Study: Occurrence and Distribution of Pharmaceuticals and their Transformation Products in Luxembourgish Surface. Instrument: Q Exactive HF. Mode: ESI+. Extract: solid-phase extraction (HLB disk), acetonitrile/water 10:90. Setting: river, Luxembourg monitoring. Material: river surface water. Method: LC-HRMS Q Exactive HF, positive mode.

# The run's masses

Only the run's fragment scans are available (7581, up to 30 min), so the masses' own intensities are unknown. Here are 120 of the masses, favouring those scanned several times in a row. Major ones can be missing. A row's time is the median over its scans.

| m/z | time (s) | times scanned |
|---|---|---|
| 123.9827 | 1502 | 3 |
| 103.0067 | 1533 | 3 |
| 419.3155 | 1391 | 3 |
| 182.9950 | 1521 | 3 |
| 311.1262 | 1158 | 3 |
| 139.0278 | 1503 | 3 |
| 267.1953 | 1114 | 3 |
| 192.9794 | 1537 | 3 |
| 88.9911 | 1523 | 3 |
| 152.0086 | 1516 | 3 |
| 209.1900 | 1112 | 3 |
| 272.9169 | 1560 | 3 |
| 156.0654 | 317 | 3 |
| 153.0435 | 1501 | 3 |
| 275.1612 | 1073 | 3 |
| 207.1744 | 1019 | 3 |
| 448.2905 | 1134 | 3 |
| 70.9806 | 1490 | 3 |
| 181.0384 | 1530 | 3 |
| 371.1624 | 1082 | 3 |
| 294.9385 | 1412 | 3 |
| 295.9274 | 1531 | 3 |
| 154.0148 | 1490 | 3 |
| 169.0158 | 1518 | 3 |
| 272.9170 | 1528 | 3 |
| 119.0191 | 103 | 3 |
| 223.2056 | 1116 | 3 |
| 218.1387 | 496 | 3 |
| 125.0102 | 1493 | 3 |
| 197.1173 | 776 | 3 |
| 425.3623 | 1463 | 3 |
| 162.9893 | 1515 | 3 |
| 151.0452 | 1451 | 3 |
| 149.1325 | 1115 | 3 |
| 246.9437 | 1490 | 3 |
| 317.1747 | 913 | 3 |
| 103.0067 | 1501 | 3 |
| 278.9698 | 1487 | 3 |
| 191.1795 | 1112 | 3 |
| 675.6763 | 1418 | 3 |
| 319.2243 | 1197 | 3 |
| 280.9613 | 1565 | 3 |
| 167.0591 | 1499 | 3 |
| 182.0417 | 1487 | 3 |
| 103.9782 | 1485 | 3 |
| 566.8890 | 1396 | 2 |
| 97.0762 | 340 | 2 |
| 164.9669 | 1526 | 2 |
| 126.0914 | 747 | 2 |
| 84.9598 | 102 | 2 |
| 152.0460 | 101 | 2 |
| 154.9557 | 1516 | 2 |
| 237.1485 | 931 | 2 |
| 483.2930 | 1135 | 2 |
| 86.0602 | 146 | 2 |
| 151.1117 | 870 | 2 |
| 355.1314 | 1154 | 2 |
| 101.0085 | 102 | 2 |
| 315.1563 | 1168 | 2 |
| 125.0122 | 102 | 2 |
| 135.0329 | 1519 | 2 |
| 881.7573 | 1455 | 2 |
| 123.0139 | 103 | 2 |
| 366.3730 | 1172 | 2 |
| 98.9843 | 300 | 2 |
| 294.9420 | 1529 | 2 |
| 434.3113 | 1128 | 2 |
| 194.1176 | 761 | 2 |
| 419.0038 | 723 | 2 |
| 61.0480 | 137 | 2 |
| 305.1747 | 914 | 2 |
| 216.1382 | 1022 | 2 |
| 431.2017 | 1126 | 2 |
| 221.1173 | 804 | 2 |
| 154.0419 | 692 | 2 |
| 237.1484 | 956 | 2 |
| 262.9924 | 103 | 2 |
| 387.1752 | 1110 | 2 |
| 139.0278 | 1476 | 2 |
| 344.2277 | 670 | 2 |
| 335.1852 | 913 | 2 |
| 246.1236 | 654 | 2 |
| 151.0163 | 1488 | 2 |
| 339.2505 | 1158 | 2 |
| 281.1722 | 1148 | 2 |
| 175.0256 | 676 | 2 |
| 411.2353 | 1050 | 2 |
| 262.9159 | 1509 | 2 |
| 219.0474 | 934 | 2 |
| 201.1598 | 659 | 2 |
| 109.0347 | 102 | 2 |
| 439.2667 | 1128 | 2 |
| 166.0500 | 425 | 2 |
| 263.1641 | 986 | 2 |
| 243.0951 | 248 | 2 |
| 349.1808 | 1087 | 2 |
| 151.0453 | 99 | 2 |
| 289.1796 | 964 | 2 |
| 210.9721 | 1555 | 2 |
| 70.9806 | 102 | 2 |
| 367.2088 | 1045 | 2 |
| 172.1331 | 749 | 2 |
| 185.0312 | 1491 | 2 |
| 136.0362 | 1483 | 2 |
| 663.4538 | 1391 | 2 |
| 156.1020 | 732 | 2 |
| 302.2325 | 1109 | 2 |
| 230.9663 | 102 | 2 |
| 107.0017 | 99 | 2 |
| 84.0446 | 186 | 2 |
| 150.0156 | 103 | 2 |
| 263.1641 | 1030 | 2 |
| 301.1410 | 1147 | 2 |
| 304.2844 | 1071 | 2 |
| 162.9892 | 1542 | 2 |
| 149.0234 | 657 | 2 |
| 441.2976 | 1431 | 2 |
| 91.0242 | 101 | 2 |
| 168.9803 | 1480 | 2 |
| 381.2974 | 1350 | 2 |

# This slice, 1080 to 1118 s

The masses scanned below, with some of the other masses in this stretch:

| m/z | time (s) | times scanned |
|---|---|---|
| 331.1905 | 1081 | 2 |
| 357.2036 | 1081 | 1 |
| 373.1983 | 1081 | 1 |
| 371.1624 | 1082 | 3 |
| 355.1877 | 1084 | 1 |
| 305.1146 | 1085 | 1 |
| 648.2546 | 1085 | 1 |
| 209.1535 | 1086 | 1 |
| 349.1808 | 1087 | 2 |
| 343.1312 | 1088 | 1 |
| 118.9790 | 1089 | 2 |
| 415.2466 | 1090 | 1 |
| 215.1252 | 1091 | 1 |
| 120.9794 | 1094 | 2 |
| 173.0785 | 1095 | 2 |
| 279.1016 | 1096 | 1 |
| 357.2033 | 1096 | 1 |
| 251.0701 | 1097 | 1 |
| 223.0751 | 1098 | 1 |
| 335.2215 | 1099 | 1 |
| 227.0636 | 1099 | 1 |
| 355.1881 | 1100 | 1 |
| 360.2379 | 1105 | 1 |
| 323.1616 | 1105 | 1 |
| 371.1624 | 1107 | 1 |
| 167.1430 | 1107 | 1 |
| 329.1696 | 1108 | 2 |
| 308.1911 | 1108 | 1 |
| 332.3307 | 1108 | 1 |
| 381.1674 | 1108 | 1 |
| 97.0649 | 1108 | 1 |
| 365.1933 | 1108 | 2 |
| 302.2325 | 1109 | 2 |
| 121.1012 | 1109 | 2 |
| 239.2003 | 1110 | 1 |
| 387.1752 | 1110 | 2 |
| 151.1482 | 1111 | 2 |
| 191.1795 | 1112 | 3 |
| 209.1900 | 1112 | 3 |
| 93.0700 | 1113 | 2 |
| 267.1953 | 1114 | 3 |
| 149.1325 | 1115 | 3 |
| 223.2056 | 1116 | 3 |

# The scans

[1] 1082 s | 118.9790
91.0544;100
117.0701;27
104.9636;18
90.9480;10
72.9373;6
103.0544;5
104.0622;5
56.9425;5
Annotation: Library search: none. No confident formula. Neutral losses: C2H4 to 90.9480.

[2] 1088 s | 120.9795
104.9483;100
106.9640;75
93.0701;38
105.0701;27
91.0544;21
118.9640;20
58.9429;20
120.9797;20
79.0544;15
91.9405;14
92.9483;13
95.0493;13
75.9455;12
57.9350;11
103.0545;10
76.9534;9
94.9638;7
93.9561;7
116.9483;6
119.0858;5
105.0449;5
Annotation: Reads as nickel adduct ion (NiC2H7O2+). (p = 0.88)

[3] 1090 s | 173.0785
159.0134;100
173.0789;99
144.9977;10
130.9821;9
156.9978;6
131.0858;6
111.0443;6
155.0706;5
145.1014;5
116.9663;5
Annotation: Tentative composition C6H14NaO4+. Another ion of the same compound would help confirm this.

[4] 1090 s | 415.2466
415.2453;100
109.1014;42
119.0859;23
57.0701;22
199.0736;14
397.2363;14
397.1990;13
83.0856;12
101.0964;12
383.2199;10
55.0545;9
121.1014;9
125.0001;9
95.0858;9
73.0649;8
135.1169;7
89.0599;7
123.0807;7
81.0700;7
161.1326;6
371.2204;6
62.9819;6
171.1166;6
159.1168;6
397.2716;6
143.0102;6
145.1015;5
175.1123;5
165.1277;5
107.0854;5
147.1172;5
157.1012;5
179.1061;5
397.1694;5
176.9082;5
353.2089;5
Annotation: Tentative composition C23H36NaO5+. (p = 0.59).
Peaks: 415.2453: C23H36NaO5+ precursor | 397.2363: C23H34NaO4+ (H2O lost) | 383.2199: C22H32NaO4+ (CH4O lost) | 371.2204: C21H32NaO4+ (C2H4O lost) | 353.2089: C21H30NaO3+ (C2H6O2 lost) | 199.0736: C11H12NaO2+ | 179.1061: C11H15O2+ | 175.1123: C12H15O+ | 171.1166: C13H15+ | 165.1277: C11H17O+ | 161.1326: C12H17+ | 159.1168: C12H15+ | 157.1012: C12H13+ | 147.1172: C11H15+ | 145.1015: C11H13+ | 143.0102: C7H4NaO2+ | 135.1169: C10H15+ | 123.0807: C8H11O+ | 121.1014: C9H13+ | 119.0859: C9H11+ | 109.1014: C8H13+ | 107.0854: C8H11+ | 101.0964: C6H13O+ | 95.0858: C7H11+ | 83.0856: C6H11+ | 81.0700: C6H9+ | 73.0649: C4H9O+ | 57.0701: C4H9+ | 55.0545: C4H7+

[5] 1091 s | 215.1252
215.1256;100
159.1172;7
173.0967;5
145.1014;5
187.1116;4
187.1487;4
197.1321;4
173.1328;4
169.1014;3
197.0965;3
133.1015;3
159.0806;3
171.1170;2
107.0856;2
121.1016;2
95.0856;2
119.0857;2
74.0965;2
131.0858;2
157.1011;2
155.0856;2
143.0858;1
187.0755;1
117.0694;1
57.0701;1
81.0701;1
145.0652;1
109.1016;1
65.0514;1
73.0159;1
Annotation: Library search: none. No confident formula. By mass alone: 74.0965 C4H12N+, 57.0701 C4H9+.

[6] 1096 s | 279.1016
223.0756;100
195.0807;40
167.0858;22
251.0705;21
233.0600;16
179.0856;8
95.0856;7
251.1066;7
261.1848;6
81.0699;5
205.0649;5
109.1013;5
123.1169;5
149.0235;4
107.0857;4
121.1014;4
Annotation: Ion formula C18H15O3+; adduct and structure open. (p = 0.99).
Peaks: 251.1066: C17H15O2+ (CO lost) | 251.0705: C16H11O3+ (C2H4 lost) | 233.0600: C16H9O2+ (C2H6O lost) | 223.0756: C15H11O2+ (C3H4O lost) | 205.0649: C15H9O+ (C3H6O2 lost) | 195.0807: C14H11O+ (C4H4O2 lost) | 179.0856: C14H11+ | 167.0858: C13H11+ | 149.0235: C8H5O3+ | 81.0699: C6H9+

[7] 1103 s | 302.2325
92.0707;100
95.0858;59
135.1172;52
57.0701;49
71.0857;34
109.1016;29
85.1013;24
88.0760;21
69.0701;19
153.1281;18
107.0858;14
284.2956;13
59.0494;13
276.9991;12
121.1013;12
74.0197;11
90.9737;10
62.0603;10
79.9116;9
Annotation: Ion formula C16H32NO4+; adduct and structure open. (p = 1.00).
Peaks: 153.1281: C10H17O+ | 135.1172: C10H15+ | 121.1013: C9H13+ | 109.1016: C8H13+ | 107.0858: C8H11+ | 95.0858: C7H11+ | 92.0707: C3H10NO2+ | 88.0760: C4H10NO+ | 85.1013: C6H13+ | 71.0857: C5H11+ | 69.0701: C5H9+ | 62.0603: C2H8NO+ | 59.0494: C3H7O+ | 57.0701: C4H9+

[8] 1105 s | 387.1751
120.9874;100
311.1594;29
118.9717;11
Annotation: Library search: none. Candidate ion formulas, none certain: C19H32O4PS+, score 0.10.

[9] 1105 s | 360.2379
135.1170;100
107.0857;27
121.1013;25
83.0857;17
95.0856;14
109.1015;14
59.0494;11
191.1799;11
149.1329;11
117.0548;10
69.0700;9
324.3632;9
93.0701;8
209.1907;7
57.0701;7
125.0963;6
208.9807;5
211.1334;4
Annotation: Likely formula C18H30O6 ([M+NH4]+, ion C18H34NO6+). Another ion of the same compound would help confirm this. (p = 0.91).
Peaks: 211.1334: C12H19O3+ | 209.1907: C14H25O+ | 191.1799: C14H23+ | 149.1329: C11H17+ | 135.1170: C10H15+ | 125.0963: C8H13O+ | 121.1013: C9H13+ | 117.0548: C5H9O3+ | 109.1015: C8H13+ | 107.0857: C8H11+ | 95.0856: C7H11+ | 93.0701: C7H9+ | 83.0857: C6H11+ | 69.0700: C5H9+ | 59.0494: C3H7O+ | 57.0701: C4H9+

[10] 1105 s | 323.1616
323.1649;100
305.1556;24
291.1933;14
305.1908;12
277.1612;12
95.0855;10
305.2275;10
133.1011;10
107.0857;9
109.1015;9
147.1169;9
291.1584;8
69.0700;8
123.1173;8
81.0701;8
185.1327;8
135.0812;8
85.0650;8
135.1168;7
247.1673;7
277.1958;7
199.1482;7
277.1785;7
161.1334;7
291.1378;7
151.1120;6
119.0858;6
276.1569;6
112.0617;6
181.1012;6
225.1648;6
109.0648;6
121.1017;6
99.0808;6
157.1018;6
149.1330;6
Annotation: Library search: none. No confident formula. By mass alone: 161.1334 C12H17+, 157.1018 C12H13+, 151.1120 C10H15O+, 149.1330 C11H17+, 147.1169 C11H15+, 135.1168 C10H15+, 135.0812 C9H11O+, 133.1011 C10H13+, 123.1173 C9H15+, 121.1017 C9H13+, 119.0858 C9H11+, 109.1015 C8H13+, 109.0648 C7H9O+, 107.0857 C8H11+, 99.0808 C6H11O+, 95.0855 C7H11+, 85.0650 C5H9O+, 81.0701 C6H9+, 69.0700 C5H9+.

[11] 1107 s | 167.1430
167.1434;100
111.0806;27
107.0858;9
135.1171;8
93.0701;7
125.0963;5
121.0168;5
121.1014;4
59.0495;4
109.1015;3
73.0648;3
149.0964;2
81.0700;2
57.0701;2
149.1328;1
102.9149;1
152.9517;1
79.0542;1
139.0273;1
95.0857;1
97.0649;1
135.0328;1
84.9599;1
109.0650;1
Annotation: Ion formula C11H19O+; adduct and structure open. (p = 1.00).
Peaks: 167.1434: C11H19O+ precursor | 149.1328: C11H17+ (H2O lost) | 135.1171: C10H15+ (CH4O lost) | 125.0963: C8H13O+ (C3H6 lost) | 121.1014: C9H13+ (C2H6O lost) | 111.0806: C7H11O+ (C4H8 lost) | 109.1015: C8H13+ (C3H6O lost) | 109.0650: C7H9O+ (C4H10 lost) | 107.0858: C8H11+ (C3H8O lost) | 97.0649: C6H9O+ (C5H10 lost) | 95.0857: C7H11+ (C4H8O lost) | 93.0701: C7H9+ (C4H10O lost) | 81.0700: C6H9+ (C5H10O lost) | 79.0542: C6H7+ (C5H12O lost) | 73.0648: C4H9O+ (C7H10 lost) | 59.0495: C3H7O+ | 57.0701: C4H9+

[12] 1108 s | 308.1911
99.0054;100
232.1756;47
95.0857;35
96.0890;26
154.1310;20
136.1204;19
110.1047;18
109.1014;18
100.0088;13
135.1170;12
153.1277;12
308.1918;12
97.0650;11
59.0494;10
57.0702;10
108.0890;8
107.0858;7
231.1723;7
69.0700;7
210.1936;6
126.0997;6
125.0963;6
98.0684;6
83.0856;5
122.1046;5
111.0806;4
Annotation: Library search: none. No confident formula. By mass alone: 107.0858 C8H11+, 97.0650 C6H9O+, 95.0857 C7H11+, 83.0856 C6H11+, 69.0700 C5H9+, 59.0494 C3H7O+, 57.0702 C4H9+.

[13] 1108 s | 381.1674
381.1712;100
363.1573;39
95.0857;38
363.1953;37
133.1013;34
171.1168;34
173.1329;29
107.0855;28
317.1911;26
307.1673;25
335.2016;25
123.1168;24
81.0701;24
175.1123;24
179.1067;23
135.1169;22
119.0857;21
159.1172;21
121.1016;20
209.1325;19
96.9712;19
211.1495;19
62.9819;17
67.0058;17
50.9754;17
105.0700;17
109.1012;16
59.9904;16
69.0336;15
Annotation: Appears at about the same time as scan 9, and together they fit one molecule, C18H30O6, as [M+NH4]+ there and [M+K]+ here. Without that clue: Tentative composition C21H26NaO5+. (p = 0.82).
Peaks: 381.1712: C21H26NaO5+ precursor | 363.1573: C21H24NaO4+ (H2O lost) | 307.1673: C19H24NaO2+ (C2H2O3 lost) | 211.1495: C16H19+ | 209.1325: C16H17+ | 179.1067: C11H15O2+ | 175.1123: C12H15O+ | 173.1329: C13H17+ | 171.1168: C13H15+ | 159.1172: C12H15+ | 135.1169: C10H15+ | 133.1013: C10H13+ | 123.1168: C9H15+ | 121.1016: C9H13+ | 119.0857: C9H11+ | 109.1012: C8H13+ | 107.0855: C8H11+ | 105.0700: C8H9+ | 95.0857: C7H11+ | 81.0701: C6H9+ | 69.0336: C4H5O+

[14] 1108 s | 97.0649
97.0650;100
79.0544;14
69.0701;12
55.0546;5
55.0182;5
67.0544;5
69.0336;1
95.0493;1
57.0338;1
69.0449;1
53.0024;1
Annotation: Ion formula C6H9O+; adduct and structure open. (p = 1.00).
Peaks: 97.0650: C6H9O+ precursor | 79.0544: C6H7+ (H2O lost) | 69.0701: C5H9+ (CO lost) | 69.0336: C4H5O+ (C2H4 lost) | 67.0544: C5H7+ (CH2O lost) | 57.0338: C3H5O+ (C3H4 lost) | 55.0546: C4H7+ (C2H2O lost) | 55.0182: C3H3O+ (C3H6 lost) | 53.0024: C3HO+ (C3H8 lost)

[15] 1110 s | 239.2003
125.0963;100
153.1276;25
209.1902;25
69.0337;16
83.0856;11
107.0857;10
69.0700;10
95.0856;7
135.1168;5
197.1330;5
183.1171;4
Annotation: Tentative composition C15H27O2+. (p = 0.83).
Peaks: 209.1902: C14H25O+ (CH2O lost) | 153.1276: C10H17O+ (C5H10O lost) | 135.1168: C10H15+ | 125.0963: C8H13O+ | 107.0857: C8H11+ | 95.0856: C7H11+ | 83.0856: C6H11+ | 69.0700: C5H9+ | 69.0337: C4H5O+

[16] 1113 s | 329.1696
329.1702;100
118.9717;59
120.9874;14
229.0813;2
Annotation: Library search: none. Candidate ion formulas, none certain: C17H30O2PS+, score 0.31.

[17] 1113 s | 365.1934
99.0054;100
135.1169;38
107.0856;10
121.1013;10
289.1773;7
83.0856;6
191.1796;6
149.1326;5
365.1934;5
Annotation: Likely formula C18H30O6 ([M+Na]+, ion C18H30NaO6+). (p = 0.97).
Peaks: 365.1934: C18H30NaO6+ precursor | 289.1773: C16H26NaO3+ (C2H4O3 lost) | 191.1796: C14H23+ | 149.1326: C11H17+ | 135.1169: C10H15+ | 121.1013: C9H13+ | 107.0856: C8H11+ | 99.0054: C2H4NaO3+ | 83.0856: C6H11+

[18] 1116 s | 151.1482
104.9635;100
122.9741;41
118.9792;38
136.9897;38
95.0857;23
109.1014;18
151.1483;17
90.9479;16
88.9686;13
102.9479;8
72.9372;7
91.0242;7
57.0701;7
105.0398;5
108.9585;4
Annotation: Ion formula C11H19+; adduct and structure open. This scan alone may not settle the call. Much of the strong signal is not assigned to this ion.

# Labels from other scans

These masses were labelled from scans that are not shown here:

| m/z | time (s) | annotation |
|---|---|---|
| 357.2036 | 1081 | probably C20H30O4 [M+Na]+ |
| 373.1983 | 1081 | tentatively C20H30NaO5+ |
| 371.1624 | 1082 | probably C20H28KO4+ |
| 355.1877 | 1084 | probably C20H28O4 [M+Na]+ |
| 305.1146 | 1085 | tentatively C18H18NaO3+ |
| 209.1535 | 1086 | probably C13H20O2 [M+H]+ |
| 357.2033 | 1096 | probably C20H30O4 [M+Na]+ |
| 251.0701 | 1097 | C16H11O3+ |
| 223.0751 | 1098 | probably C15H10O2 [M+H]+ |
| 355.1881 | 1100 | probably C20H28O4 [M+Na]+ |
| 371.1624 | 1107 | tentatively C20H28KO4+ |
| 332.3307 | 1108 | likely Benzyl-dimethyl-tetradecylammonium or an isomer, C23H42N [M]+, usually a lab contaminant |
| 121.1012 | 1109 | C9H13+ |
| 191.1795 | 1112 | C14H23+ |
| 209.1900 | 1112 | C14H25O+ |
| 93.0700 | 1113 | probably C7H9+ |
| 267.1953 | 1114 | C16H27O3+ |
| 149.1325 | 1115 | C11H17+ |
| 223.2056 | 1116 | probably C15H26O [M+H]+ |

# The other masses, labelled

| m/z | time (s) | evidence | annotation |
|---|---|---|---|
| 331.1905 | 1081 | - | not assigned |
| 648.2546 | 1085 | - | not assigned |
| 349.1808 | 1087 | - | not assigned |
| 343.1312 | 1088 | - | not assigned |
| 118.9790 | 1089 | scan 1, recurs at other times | not assigned (perhaps background, or a peak's tail) |
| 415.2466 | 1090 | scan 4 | tentatively C23H36NaO5+ |
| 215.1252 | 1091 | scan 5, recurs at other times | not assigned (perhaps background, or a peak's tail) |
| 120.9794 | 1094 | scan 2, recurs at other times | probably a nickel adduct ion (perhaps background, or a peak's tail) |
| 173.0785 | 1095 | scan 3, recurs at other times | tentatively C6H14NaO4+ (perhaps background, or a peak's tail) |
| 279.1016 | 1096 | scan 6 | C18H15O3+ |
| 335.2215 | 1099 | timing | probably [M+H]+ of the molecule that gives 357.2033 (C20H30O4) |
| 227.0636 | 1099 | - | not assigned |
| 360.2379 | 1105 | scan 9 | probably C18H30O6 [M+NH4]+, in a PEG-type series, so probably a contaminant |
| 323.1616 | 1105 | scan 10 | not assigned |
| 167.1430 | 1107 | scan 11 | C11H19O+ |
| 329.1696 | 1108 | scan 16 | not assigned |
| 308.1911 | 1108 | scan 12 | not assigned |
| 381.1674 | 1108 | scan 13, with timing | tentatively C21H26NaO5+, though it may just be [M+K]+ of the molecule that gives 360.2379 (C18H30O6) |
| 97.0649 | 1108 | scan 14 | C6H9O+ |
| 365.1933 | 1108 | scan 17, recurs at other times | probably C18H30O6 [M+Na]+ (perhaps background, or a peak's tail) |
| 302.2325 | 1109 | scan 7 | C16H32NO4+, in a PEG-type series, so probably a contaminant |
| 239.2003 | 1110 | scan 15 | tentatively C15H27O2+ |
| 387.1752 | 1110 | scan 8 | not assigned |
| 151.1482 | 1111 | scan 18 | probably C11H19+ (the spectrum may be mixed) |

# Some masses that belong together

- At 1096 s, 2 masses probably come from one molecule, C20H30O4: 357.2033 [M+Na]+ and 335.2215 [M+H]+.